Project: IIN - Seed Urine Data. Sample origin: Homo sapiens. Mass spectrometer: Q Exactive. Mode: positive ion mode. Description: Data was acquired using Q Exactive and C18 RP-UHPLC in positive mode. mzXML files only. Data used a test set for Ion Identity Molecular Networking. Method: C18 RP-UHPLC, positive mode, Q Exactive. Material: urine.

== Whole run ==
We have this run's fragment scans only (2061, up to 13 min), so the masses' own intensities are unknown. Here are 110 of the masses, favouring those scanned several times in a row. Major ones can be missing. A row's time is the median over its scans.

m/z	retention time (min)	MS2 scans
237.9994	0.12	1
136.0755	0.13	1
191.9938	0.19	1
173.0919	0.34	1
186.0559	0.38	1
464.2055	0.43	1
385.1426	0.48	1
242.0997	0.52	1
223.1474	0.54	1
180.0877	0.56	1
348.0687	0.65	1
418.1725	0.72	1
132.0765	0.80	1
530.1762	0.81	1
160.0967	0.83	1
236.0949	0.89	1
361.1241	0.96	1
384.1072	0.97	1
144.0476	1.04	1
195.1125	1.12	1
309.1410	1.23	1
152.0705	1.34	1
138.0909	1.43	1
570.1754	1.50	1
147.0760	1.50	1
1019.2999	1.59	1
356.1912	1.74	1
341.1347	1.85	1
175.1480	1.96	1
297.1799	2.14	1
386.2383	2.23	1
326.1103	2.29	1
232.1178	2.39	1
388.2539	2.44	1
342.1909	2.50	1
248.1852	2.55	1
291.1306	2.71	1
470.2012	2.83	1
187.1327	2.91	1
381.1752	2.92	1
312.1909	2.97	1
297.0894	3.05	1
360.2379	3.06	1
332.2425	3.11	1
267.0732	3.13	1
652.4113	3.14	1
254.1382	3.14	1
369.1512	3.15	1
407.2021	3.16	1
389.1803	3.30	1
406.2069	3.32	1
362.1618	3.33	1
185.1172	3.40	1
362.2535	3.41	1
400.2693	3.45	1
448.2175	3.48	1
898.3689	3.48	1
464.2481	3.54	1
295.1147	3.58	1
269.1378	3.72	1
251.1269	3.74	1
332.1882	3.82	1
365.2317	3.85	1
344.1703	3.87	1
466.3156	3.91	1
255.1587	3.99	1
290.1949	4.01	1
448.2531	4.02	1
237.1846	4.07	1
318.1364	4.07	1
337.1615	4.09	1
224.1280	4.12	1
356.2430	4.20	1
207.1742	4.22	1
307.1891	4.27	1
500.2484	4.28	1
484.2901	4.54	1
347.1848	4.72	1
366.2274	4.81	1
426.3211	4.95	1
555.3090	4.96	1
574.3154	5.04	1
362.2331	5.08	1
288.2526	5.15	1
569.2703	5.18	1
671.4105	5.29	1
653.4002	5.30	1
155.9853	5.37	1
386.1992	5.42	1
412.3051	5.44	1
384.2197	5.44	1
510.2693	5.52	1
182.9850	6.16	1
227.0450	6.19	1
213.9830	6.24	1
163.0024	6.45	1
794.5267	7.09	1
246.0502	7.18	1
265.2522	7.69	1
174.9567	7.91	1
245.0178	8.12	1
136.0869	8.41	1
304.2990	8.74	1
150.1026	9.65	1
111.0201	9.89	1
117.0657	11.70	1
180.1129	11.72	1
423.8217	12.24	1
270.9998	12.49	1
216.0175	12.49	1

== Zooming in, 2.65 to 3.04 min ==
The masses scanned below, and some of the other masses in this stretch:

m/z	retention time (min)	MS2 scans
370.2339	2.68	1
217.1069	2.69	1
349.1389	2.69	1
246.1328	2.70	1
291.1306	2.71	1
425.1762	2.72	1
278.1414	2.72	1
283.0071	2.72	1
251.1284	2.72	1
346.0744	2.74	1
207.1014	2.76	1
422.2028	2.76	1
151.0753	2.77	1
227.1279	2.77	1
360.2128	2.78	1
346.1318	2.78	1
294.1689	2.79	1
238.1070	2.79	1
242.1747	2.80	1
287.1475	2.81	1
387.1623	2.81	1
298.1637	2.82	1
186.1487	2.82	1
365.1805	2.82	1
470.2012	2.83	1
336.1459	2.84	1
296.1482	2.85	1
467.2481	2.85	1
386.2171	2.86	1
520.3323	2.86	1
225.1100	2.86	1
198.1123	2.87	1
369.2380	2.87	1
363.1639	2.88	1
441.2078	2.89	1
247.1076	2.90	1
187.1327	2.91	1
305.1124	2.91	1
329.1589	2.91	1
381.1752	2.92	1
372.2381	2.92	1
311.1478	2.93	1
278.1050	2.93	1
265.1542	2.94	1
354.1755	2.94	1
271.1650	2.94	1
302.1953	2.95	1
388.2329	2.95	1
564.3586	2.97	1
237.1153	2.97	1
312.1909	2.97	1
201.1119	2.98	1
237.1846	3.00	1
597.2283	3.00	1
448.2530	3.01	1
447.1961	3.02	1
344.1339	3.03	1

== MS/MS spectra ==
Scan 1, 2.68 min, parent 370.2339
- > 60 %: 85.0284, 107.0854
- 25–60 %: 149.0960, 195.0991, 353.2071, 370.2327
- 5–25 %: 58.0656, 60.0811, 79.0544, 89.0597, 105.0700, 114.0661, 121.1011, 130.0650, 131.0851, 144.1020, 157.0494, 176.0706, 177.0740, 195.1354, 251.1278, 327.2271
Losses from the precursor: NH3 to 353.2071. Formula candidates: C18H32N3O5+, score 0.89. The first would be C18H31N3O5 as [M+H]+. Under C18H32N3O5+: assigned ions: 353.2071 C18H29N2O5+, 327.2271 C17H31N2O4+, 251.1278 C14H19O4+, 176.0706 C10H10NO2+, 157.0494 C7H9O4+, 149.0960 C10H13O+, 144.1020 C7H14NO2+, 131.0851 C10H11+, 130.0650 C9H8N+, 121.1011 C9H13+, 114.0661 C4H8N3O+, 107.0854 C8H11+, 105.0700 C8H9+, 85.0284 C4H5O2+, 79.0544 C6H7+, 60.0811 C3H10N+, 58.0656 C3H8N+. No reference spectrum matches.

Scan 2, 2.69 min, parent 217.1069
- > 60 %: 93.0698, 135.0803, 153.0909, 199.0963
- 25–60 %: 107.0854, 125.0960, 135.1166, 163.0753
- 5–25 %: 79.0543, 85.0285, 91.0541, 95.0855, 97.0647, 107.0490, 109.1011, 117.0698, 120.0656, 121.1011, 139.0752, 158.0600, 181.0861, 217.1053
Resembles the [M+H]+ spectrum of Alyxialactone (CC1C(O)CC2C(CO)C(=O)OCC12, m/z 201.1121); the precursor differs by +O. (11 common, 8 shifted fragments) That gives C10H16O5 ([M+H]+). Treat the relationship as a lead only.
Annotated peaks:
  79.0543 C6H7+
  91.0541 C7H7+
  93.0698 C7H9+
  95.0855 C7H11+
  97.0647 C6H9O+
  107.0490 C7H7O+
  107.0854 C8H11+
  109.1011 C8H13+
  117.0698 C9H9+
  121.1011 C9H13+
  125.0960 C8H13O+
  135.0803 C9H11O+
  139.0752 C8H11O2+
  153.0909 C9H13O2+
  163.0753 C10H11O2+
  181.0861 C10H13O3+
  199.0963 C10H15O4+
  217.1053 C10H17O5+ (precursor)

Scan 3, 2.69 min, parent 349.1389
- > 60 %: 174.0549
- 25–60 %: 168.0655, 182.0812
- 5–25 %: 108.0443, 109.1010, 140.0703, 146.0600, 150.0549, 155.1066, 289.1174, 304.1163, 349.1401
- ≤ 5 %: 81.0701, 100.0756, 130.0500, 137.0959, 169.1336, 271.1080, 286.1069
The ion is C17H21N2O6+.
Annotated peaks:
  108.0443 C6H6NO+
  109.1010 C8H13+
  130.0500 C5H8NO3+
  140.0703 C7H10NO2+
  146.0600 C9H8NO+
  150.0549 C8H8NO2+
  155.1066 C9H15O2+
  168.0655 C8H10NO3+
  169.1336 C9H17N2O+
  174.0549 C10H8NO2+
  182.0812 C9H12NO3+
  286.1069 C16H16NO4+
  289.1174 C15H17N2O4+
  349.1401 C17H21N2O6+ (precursor)

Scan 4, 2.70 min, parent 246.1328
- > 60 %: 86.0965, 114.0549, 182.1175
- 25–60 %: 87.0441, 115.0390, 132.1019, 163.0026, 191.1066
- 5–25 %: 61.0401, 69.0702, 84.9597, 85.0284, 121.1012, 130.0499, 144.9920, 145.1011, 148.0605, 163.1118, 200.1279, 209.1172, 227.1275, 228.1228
Ion C11H20NO5+, likely [M+H]+ of C11H19NO5; structure open.
Candidates for C11H19NO5 [M+H]+, with the chance of each:
  2-(4-carboxybutanoylamino)-3-methylpentanoic acid, CCC(C)C(NC(=O)CCCC(=O)O)C(=O)O: 16%
  none of these: 84%
Annotated peaks:
  69.0702 C5H9+
  85.0284 C4H5O2+
  86.0965 C5H12N+
  87.0441 C4H7O2+
  114.0549 C5H8NO2+
  115.0390 C5H7O3+
  121.1012 C9H13+
  130.0499 C5H8NO3+
  132.1019 C6H14NO2+
  148.0605 C5H10NO4+
  182.1175 C10H16NO2+
  200.1279 C10H18NO3+
  228.1228 C11H18NO4+

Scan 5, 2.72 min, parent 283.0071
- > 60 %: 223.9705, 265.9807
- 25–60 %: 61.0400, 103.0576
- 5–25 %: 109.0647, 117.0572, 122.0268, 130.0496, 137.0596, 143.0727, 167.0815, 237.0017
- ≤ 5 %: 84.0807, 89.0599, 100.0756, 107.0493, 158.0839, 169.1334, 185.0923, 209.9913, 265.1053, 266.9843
Ion C11H12BrN2O2+, likely [M+H]+ of C11H11BrN2O2; structure open.
Candidates for C11H11BrN2O2 [M+H]+, with the chance of each:
  5-Bromo-tryptophan, NC(Cc1c[nH]c2ccc(Br)cc12)C(=O)O: 21%
  2-amino-3-(6-bromo-1H-indol-3-yl)propanoic acid, NC(Cc1c[nH]c2cc(Br)ccc12)C(=O)O: 18%
  none of these: 61%
Annotated peaks:
  84.0807 C5H10N+
  109.0647 C7H9O+
  117.0572 C8H7N+•
  137.0596 C8H9O2+
  143.0727 C10H9N+•
  167.0815 C8H11N2O2+
  223.9705 C9H7BrNO+
  237.0017 C10H10BrN2+
  265.9807 C11H9BrNO2+

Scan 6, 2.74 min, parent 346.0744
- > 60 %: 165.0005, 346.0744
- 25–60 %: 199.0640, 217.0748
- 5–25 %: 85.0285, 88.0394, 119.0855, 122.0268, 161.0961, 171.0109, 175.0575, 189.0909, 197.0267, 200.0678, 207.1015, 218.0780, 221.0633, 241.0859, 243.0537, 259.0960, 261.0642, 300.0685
Losses from the precursor: CH2O2 to 300.0685. Low-mass fragments fit 119.0855 C9H11+, 88.0394 C3H6NO2+, 85.0285 C4H5O2+. No confident formula. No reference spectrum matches.

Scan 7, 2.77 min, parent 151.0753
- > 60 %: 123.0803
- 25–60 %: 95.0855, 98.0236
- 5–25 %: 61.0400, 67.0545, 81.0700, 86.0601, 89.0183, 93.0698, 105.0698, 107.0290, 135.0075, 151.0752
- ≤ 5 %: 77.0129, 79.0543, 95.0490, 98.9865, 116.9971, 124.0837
The ion is C9H11O2+. Possibly formed in the source.
Annotated peaks:
  67.0545 C5H7+
  79.0543 C6H7+
  81.0700 C6H9+
  93.0698 C7H9+
  95.0855 C7H11+
  105.0698 C8H9+
  123.0803 C8H11O+
  151.0752 C9H11O2+ (precursor)

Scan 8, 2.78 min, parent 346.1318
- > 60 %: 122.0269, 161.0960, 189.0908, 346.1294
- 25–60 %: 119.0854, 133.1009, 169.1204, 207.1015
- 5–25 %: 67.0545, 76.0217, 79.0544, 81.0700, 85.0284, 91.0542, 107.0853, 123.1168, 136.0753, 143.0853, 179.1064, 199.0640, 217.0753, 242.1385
Formula candidates: C15H24NO6S+, score 0.64. The first would be C15H23NO6S as [M+H]+. Under C15H24NO6S+: fragment formulas: 242.1385 C12H20NO4+, 207.1015 C12H15O3+, 199.0640 C6H15O5S+, 189.0908 C12H13O2+, 179.1064 C11H15O2+, 161.0960 C11H13O+, 143.0853 C11H11+, 136.0753 C8H10NO+, 133.1009 C10H13+, 123.1168 C9H15+, 122.0269 C3H8NO2S+, 119.0854 C9H11+, 107.0853 C8H11+, 91.0542 C7H7+, 85.0284 C4H5O2+, 81.0700 C6H9+, 79.0544 C6H7+, 76.0217 C2H6NS+, 67.0545 C5H7+. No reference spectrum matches.

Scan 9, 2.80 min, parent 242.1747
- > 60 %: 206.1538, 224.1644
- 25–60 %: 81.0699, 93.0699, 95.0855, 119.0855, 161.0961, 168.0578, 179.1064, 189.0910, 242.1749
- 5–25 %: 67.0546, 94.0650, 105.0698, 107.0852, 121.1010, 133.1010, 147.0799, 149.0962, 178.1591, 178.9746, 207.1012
The ion is C13H24NO3+.
Annotated peaks:
  67.0546 C5H7+
  81.0699 C6H9+
  93.0699 C7H9+
  94.0650 C6H8N+
  95.0855 C7H11+
  105.0698 C8H9+
  107.0852 C8H11+
  119.0855 C9H11+
  121.1010 C9H13+
  133.1010 C10H13+
  147.0799 C10H11O+
  149.0962 C10H13O+
  161.0961 C11H13O+
  178.1591 C12H20N+
  179.1064 C11H15O2+
  206.1538 C13H20NO+
  224.1644 C13H22NO2+
  242.1749 C13H24NO3+ (precursor)

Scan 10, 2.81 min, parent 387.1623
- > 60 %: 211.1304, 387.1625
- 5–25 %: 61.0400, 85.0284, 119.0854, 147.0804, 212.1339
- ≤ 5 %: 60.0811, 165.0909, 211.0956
Ion C16H28NaO9+, likely [M+Na]+ of C16H28O9; structure open.
Annotated peaks:
  85.0284 C4H5O2+
  119.0854 C9H11+
  147.0804 C10H11O+
  165.0909 C10H13O2+
  211.0956 C11H15O4+
  211.1304 C10H20NaO3+
  387.1625 C16H28NaO9+ (precursor)

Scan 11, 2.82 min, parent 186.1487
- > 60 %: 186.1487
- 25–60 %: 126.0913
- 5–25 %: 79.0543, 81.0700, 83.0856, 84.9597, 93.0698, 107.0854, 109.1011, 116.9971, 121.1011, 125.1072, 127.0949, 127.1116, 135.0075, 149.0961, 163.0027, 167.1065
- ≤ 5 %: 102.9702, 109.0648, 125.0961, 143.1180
The ion is C10H20NO2+.
Annotated peaks:
  79.0543 C6H7+
  81.0700 C6H9+
  83.0856 C6H11+
  93.0698 C7H9+
  107.0854 C8H11+
  109.0648 C7H9O+
  109.1011 C8H13+
  121.1011 C9H13+
  125.0961 C8H13O+
  126.0913 C7H12NO+
  127.1116 C8H15O+
  186.1487 C10H20NO2+ (precursor)

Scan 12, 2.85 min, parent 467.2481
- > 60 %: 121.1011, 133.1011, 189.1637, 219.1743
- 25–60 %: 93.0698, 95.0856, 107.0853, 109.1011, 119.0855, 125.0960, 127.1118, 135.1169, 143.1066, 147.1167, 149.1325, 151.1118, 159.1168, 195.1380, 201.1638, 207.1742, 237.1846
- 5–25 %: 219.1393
Formula candidates: C21H39O11+, score 0.85. The first would be C21H38O11 as [M+H]+. Under C21H39O11+: assigned ions: 237.1846 C15H25O2+, 219.1743 C15H23O+, 207.1742 C14H23O+, 201.1638 C15H21+, 195.1380 C12H19O2+, 189.1637 C14H21+, 159.1168 C12H15+, 151.1118 C10H15O+, 149.1325 C11H17+, 147.1167 C11H15+, 143.1066 C8H15O2+, 135.1169 C10H15+, 133.1011 C10H13+, 127.1118 C8H15O+, 125.0960 C8H13O+, 121.1011 C9H13+, 119.0855 C9H11+, 109.1011 C8H13+, 107.0853 C8H11+, 95.0856 C7H11+, 93.0698 C7H9+. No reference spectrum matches.

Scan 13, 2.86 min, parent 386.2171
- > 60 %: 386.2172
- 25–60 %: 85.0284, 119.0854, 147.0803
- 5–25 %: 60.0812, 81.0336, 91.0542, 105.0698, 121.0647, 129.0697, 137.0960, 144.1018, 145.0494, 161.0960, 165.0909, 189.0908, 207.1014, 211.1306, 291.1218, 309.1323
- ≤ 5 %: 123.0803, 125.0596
Ion C19H32NO7+, likely [M+H]+ of C19H31NO7; structure open.
Annotated peaks:
  60.0812 C3H10N+
  81.0336 C5H5O+
  85.0284 C4H5O2+
  91.0542 C7H7+
  105.0698 C8H9+
  119.0854 C9H11+
  121.0647 C8H9O+
  123.0803 C8H11O+
  125.0596 C7H9O2+
  129.0697 C10H9+
  137.0960 C9H13O+
  144.1018 C7H14NO2+
  145.0494 C6H9O4+
  147.0803 C10H11O+
  161.0960 C11H13O+
  165.0909 C10H13O2+
  189.0908 C12H13O2+
  207.1014 C12H15O3+
  291.1218 C16H19O5+
  309.1323 C16H21O6+
  386.2172 C19H32NO7+ (precursor)

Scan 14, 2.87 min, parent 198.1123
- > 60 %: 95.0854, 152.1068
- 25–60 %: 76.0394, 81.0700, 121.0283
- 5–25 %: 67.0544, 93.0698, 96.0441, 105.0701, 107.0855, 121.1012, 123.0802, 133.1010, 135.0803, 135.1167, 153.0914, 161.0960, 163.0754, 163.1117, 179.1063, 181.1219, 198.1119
The ion is C10H16NO3+.
Candidates for C10H15NO3 [M+H]+, with the chance of each:
  Octadienoylglycine, CCCC=CCCC(=O)N=CC(=O)O: 30%
  none of these: 70%
Annotated peaks:
  67.0544 C5H7+
  76.0394 C2H6NO2+
  81.0700 C6H9+
  93.0698 C7H9+
  95.0854 C7H11+
  96.0441 C5H6NO+
  105.0701 C8H9+
  107.0855 C8H11+
  121.0283 C7H5O2+
  121.1012 C9H13+
  123.0802 C8H11O+
  135.0803 C9H11O+
  152.1068 C9H14NO+
  153.0914 C9H13O2+
  163.0754 C10H11O2+
  198.1119 C10H16NO3+ (precursor)

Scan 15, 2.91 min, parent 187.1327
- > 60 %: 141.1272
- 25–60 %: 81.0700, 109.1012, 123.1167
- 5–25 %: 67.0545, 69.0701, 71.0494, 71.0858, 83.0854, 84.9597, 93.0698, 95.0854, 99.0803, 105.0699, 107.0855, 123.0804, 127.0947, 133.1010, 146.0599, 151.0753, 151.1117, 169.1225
The ion is C10H19O3+.
Annotated peaks:
  67.0545 C5H7+
  69.0701 C5H9+
  71.0494 C4H7O+
  71.0858 C5H11+
  81.0700 C6H9+
  83.0854 C6H11+
  93.0698 C7H9+
  95.0854 C7H11+
  99.0803 C6H11O+
  105.0699 C8H9+
  107.0855 C8H11+
  109.1012 C8H13+
  123.0804 C8H11O+
  123.1167 C9H15+
  133.1010 C10H13+
  141.1272 C9H17O+
  151.1117 C10H15O+
  169.1225 C10H17O2+

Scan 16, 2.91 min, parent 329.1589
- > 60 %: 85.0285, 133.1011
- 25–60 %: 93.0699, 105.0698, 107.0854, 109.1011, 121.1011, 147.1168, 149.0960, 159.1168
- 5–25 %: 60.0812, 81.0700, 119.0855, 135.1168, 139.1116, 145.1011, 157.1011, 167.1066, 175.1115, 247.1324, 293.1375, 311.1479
The ion is C16H25O7+.
Annotated peaks:
  81.0700 C6H9+
  85.0285 C4H5O2+
  93.0699 C7H9+
  105.0698 C8H9+
  107.0854 C8H11+
  109.1011 C8H13+
  119.0855 C9H11+
  121.1011 C9H13+
  133.1011 C10H13+
  135.1168 C10H15+
  139.1116 C9H15O+
  145.1011 C11H13+
  147.1168 C11H15+
  149.0960 C10H13O+
  157.1011 C12H13+
  159.1168 C12H15+
  167.1066 C10H15O2+
  175.1115 C12H15O+
  247.1324 C15H19O3+
  293.1375 C16H21O5+
  311.1479 C16H23O6+

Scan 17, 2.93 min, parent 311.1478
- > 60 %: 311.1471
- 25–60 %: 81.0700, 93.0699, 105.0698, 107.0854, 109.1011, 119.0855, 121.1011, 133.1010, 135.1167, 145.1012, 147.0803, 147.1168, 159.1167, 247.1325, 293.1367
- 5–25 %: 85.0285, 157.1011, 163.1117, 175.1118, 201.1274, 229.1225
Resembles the [M+H]+ spectrum of Verrucarol (CC1=CC2OC3CC(O)C(C)(C2(CO)CC1)C31CO1, m/z 267.1591); the precursor differs by +CO2. (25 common, 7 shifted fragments) Formula C16H22O6, [M+H]+. The formula is firmer than the structure.
Annotated peaks:
  81.0700 C6H9+
  93.0699 C7H9+
  105.0698 C8H9+
  107.0854 C8H11+
  109.1011 C8H13+
  119.0855 C9H11+
  121.1011 C9H13+
  133.1010 C10H13+
  145.1012 C11H13+
  147.0803 C10H11O+
  147.1168 C11H15+
  157.1011 C12H13+
  159.1167 C12H15+
  175.1118 C12H15O+
  201.1274 C14H17O+
  229.1225 C15H17O2+
  247.1325 C15H19O3+
  311.1471 C16H23O6+ (precursor)

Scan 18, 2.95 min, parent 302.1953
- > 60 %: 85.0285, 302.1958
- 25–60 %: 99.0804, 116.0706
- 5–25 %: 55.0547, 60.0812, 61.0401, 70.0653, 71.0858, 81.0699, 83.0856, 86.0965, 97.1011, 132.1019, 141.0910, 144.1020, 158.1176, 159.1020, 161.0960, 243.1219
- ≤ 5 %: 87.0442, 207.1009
CAR 8:1;O, C15H27NO5, [M+H]+; acylcarnitine by its class-specific fragments.
Annotated peaks:
  55.0547 C4H7+
  60.0812 C3H10N+
  70.0653 C4H8N+
  71.0858 C5H11+
  81.0699 C6H9+
  83.0856 C6H11+
  85.0285 C4H5O2+
  86.0965 C5H12N+
  87.0442 C4H7O2+
  97.1011 C7H13+
  99.0804 C6H11O+
  116.0706 C5H10NO2+
  132.1019 C6H14NO2+
  141.0910 C8H13O2+
  144.1020 C7H14NO2+
  158.1176 C8H16NO2+
  159.1020 C8H15O3+
  161.0960 C11H13O+
  207.1009 C12H15O3+
  243.1219 C12H19O5+
  302.1958 C15H28NO5+ (precursor)

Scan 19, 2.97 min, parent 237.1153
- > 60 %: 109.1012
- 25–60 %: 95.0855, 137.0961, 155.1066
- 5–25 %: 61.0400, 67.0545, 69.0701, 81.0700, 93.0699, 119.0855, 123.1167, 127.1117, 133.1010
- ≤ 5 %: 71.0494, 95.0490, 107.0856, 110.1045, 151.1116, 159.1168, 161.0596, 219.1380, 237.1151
Ion C10H21O4S+, likely [M+H]+ of C10H20O4S; structure open.
Candidates for C10H20O4S [M+H]+, with the chance of each:
  C[S+]([O-])CCCCCCC(O)CC(=O)O (in silico): 7%
  C[S+]([O-])CCCCCC(O)CCC(=O)O (in silico): 4%
  none of these: 89%
Annotated peaks:
  67.0545 C5H7+
  69.0701 C5H9+
  71.0494 C4H7O+
  81.0700 C6H9+
  93.0699 C7H9+
  95.0855 C7H11+
  109.1012 C8H13+
  119.0855 C9H11+
  123.1167 C9H15+
  127.1117 C8H15O+
  133.1010 C10H13+
  137.0961 C9H13O+
  155.1066 C9H15O2+
  237.1151 C10H21O4S+ (precursor)

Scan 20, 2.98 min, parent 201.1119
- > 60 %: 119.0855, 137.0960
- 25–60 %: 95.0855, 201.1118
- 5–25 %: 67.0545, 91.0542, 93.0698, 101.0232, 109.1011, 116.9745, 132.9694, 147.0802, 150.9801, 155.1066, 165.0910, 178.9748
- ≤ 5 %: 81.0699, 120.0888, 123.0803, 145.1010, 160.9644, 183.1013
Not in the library, but it fragments like Azelaic acid (O=C(O)CCCCCCCC(=O)O) offset by +12.0000 = +C. 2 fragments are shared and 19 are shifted. Likely C10H16O4, observed as [M+H]+. The link is tentative.
Annotated peaks:
  67.0545 C5H7+
  81.0699 C6H9+
  91.0542 C7H7+
  93.0698 C7H9+
  95.0855 C7H11+
  109.1011 C8H13+
  119.0855 C9H11+
  123.0803 C8H11O+
  137.0960 C9H13O+
  147.0802 C10H11O+
  155.1066 C9H15O2+
  165.0910 C10H13O2+
  183.1013 C10H15O3+
  201.1118 C10H17O4+ (precursor)

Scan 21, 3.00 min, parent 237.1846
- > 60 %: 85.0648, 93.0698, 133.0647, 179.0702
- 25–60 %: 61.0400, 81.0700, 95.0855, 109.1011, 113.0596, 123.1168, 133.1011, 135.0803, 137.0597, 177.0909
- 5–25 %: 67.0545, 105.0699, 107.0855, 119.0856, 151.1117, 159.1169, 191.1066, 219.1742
The ion is C15H25O2+.
Annotated peaks:
  67.0545 C5H7+
  81.0700 C6H9+
  85.0648 C5H9O+
  93.0698 C7H9+
  95.0855 C7H11+
  105.0699 C8H9+
  107.0855 C8H11+
  109.1011 C8H13+
  113.0596 C6H9O2+
  119.0856 C9H11+
  123.1168 C9H15+
  133.1011 C10H13+
  135.0803 C9H11O+
  137.0597 C8H9O2+
  151.1117 C10H15O+
  159.1169 C12H15+
  219.1742 C15H23O+

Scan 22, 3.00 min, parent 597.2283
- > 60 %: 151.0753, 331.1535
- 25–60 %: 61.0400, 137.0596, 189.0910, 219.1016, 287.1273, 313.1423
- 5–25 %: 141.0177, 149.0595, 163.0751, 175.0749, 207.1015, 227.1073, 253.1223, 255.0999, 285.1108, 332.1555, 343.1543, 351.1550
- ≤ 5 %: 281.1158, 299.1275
Formula candidates: C27H37N2O13+, score 0.56. The first would be C27H33NO13 as [M+NH4]+. Under C27H37N2O13+: assigned product ions: 351.1550 C17H23N2O6+, 343.1543 C20H23O5+, 331.1535 C19H23O5+, 313.1423 C19H21O4+, 287.1273 C17H19O4+, 285.1108 C17H17O4+, 253.1223 C17H17O2+, 227.1073 C15H15O2+, 219.1016 C13H15O3+, 207.1015 C12H15O3+, 189.0910 C12H13O2+, 175.0749 C11H11O2+, 163.0751 C10H11O2+, 151.0753 C9H11O2+, 149.0595 C9H9O2+, 141.0177 C6H5O4+, 137.0596 C8H9O2+. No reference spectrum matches.

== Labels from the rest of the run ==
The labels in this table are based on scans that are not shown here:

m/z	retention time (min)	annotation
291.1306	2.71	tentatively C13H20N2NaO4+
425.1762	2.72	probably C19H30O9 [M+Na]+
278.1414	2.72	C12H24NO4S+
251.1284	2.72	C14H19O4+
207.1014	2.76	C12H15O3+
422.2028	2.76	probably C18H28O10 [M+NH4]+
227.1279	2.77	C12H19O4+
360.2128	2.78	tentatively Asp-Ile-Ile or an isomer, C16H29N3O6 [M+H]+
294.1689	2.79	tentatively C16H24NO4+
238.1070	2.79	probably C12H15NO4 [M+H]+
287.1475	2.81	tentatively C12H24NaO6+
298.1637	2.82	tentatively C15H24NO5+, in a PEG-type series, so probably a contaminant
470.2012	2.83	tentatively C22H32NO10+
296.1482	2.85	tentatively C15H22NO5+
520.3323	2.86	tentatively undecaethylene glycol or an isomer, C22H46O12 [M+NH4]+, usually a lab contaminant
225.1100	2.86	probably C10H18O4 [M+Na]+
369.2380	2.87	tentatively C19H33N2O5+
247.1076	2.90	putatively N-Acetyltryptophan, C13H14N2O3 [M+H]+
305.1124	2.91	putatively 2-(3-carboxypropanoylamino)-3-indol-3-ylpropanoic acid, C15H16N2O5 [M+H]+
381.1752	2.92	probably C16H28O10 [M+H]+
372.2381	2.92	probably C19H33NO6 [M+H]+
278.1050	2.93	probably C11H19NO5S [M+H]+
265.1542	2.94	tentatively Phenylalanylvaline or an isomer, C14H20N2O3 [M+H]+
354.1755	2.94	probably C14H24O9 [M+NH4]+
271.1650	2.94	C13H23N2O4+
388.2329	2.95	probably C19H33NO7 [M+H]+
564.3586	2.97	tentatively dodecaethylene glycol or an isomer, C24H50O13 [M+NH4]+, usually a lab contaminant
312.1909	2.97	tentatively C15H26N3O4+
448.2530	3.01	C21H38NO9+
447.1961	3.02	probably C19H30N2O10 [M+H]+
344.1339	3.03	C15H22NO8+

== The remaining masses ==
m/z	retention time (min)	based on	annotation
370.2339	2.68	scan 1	no label
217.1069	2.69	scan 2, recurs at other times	probably C10H16O5 [M+H]+ (perhaps background, or a peak's tail)
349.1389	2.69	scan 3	C17H21N2O6+
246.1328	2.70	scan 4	probably C11H19NO5 [M+H]+
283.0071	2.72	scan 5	probably C11H11BrN2O2 [M+H]+
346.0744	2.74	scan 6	no label
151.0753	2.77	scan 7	C9H11O2+
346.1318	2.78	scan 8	no label
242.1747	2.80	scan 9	C13H24NO3+
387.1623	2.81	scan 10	probably C16H28O9 [M+Na]+
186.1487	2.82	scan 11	C10H20NO2+
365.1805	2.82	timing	probably [M+H]+ of the molecule that gives 387.1623 (C16H28O9)
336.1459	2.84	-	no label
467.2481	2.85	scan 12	no label
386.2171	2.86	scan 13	probably C19H31NO7 [M+H]+, in a PEG-type series, so probably a contaminant
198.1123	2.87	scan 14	C10H16NO3+
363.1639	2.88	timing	probably [M+H-H2O]+ of the molecule that gives 381.1752 (C16H28O10)
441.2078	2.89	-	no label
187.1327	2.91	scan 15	C10H19O3+
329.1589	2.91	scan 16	C16H25O7+
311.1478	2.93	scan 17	probably C16H22O6 [M+H]+
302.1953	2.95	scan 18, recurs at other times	CAR 8:1;O, C15H27NO5 [M+H]+ (perhaps background, or a peak's tail)
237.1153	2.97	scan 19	probably C10H20O4S [M+H]+
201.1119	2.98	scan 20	probably C10H16O4 [M+H]+
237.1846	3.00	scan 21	C15H25O2+
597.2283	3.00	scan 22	no label

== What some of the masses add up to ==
- At 2.81 min, 2 masses probably come from one molecule, C16H28O9: 387.1623 [M+Na]+ and 365.1805 [M+H]+.
- At 2.92 min, 2 masses probably come from one molecule, C16H28O10: 381.1752 [M+H]+ and 363.1639 [M+H-H2O]+.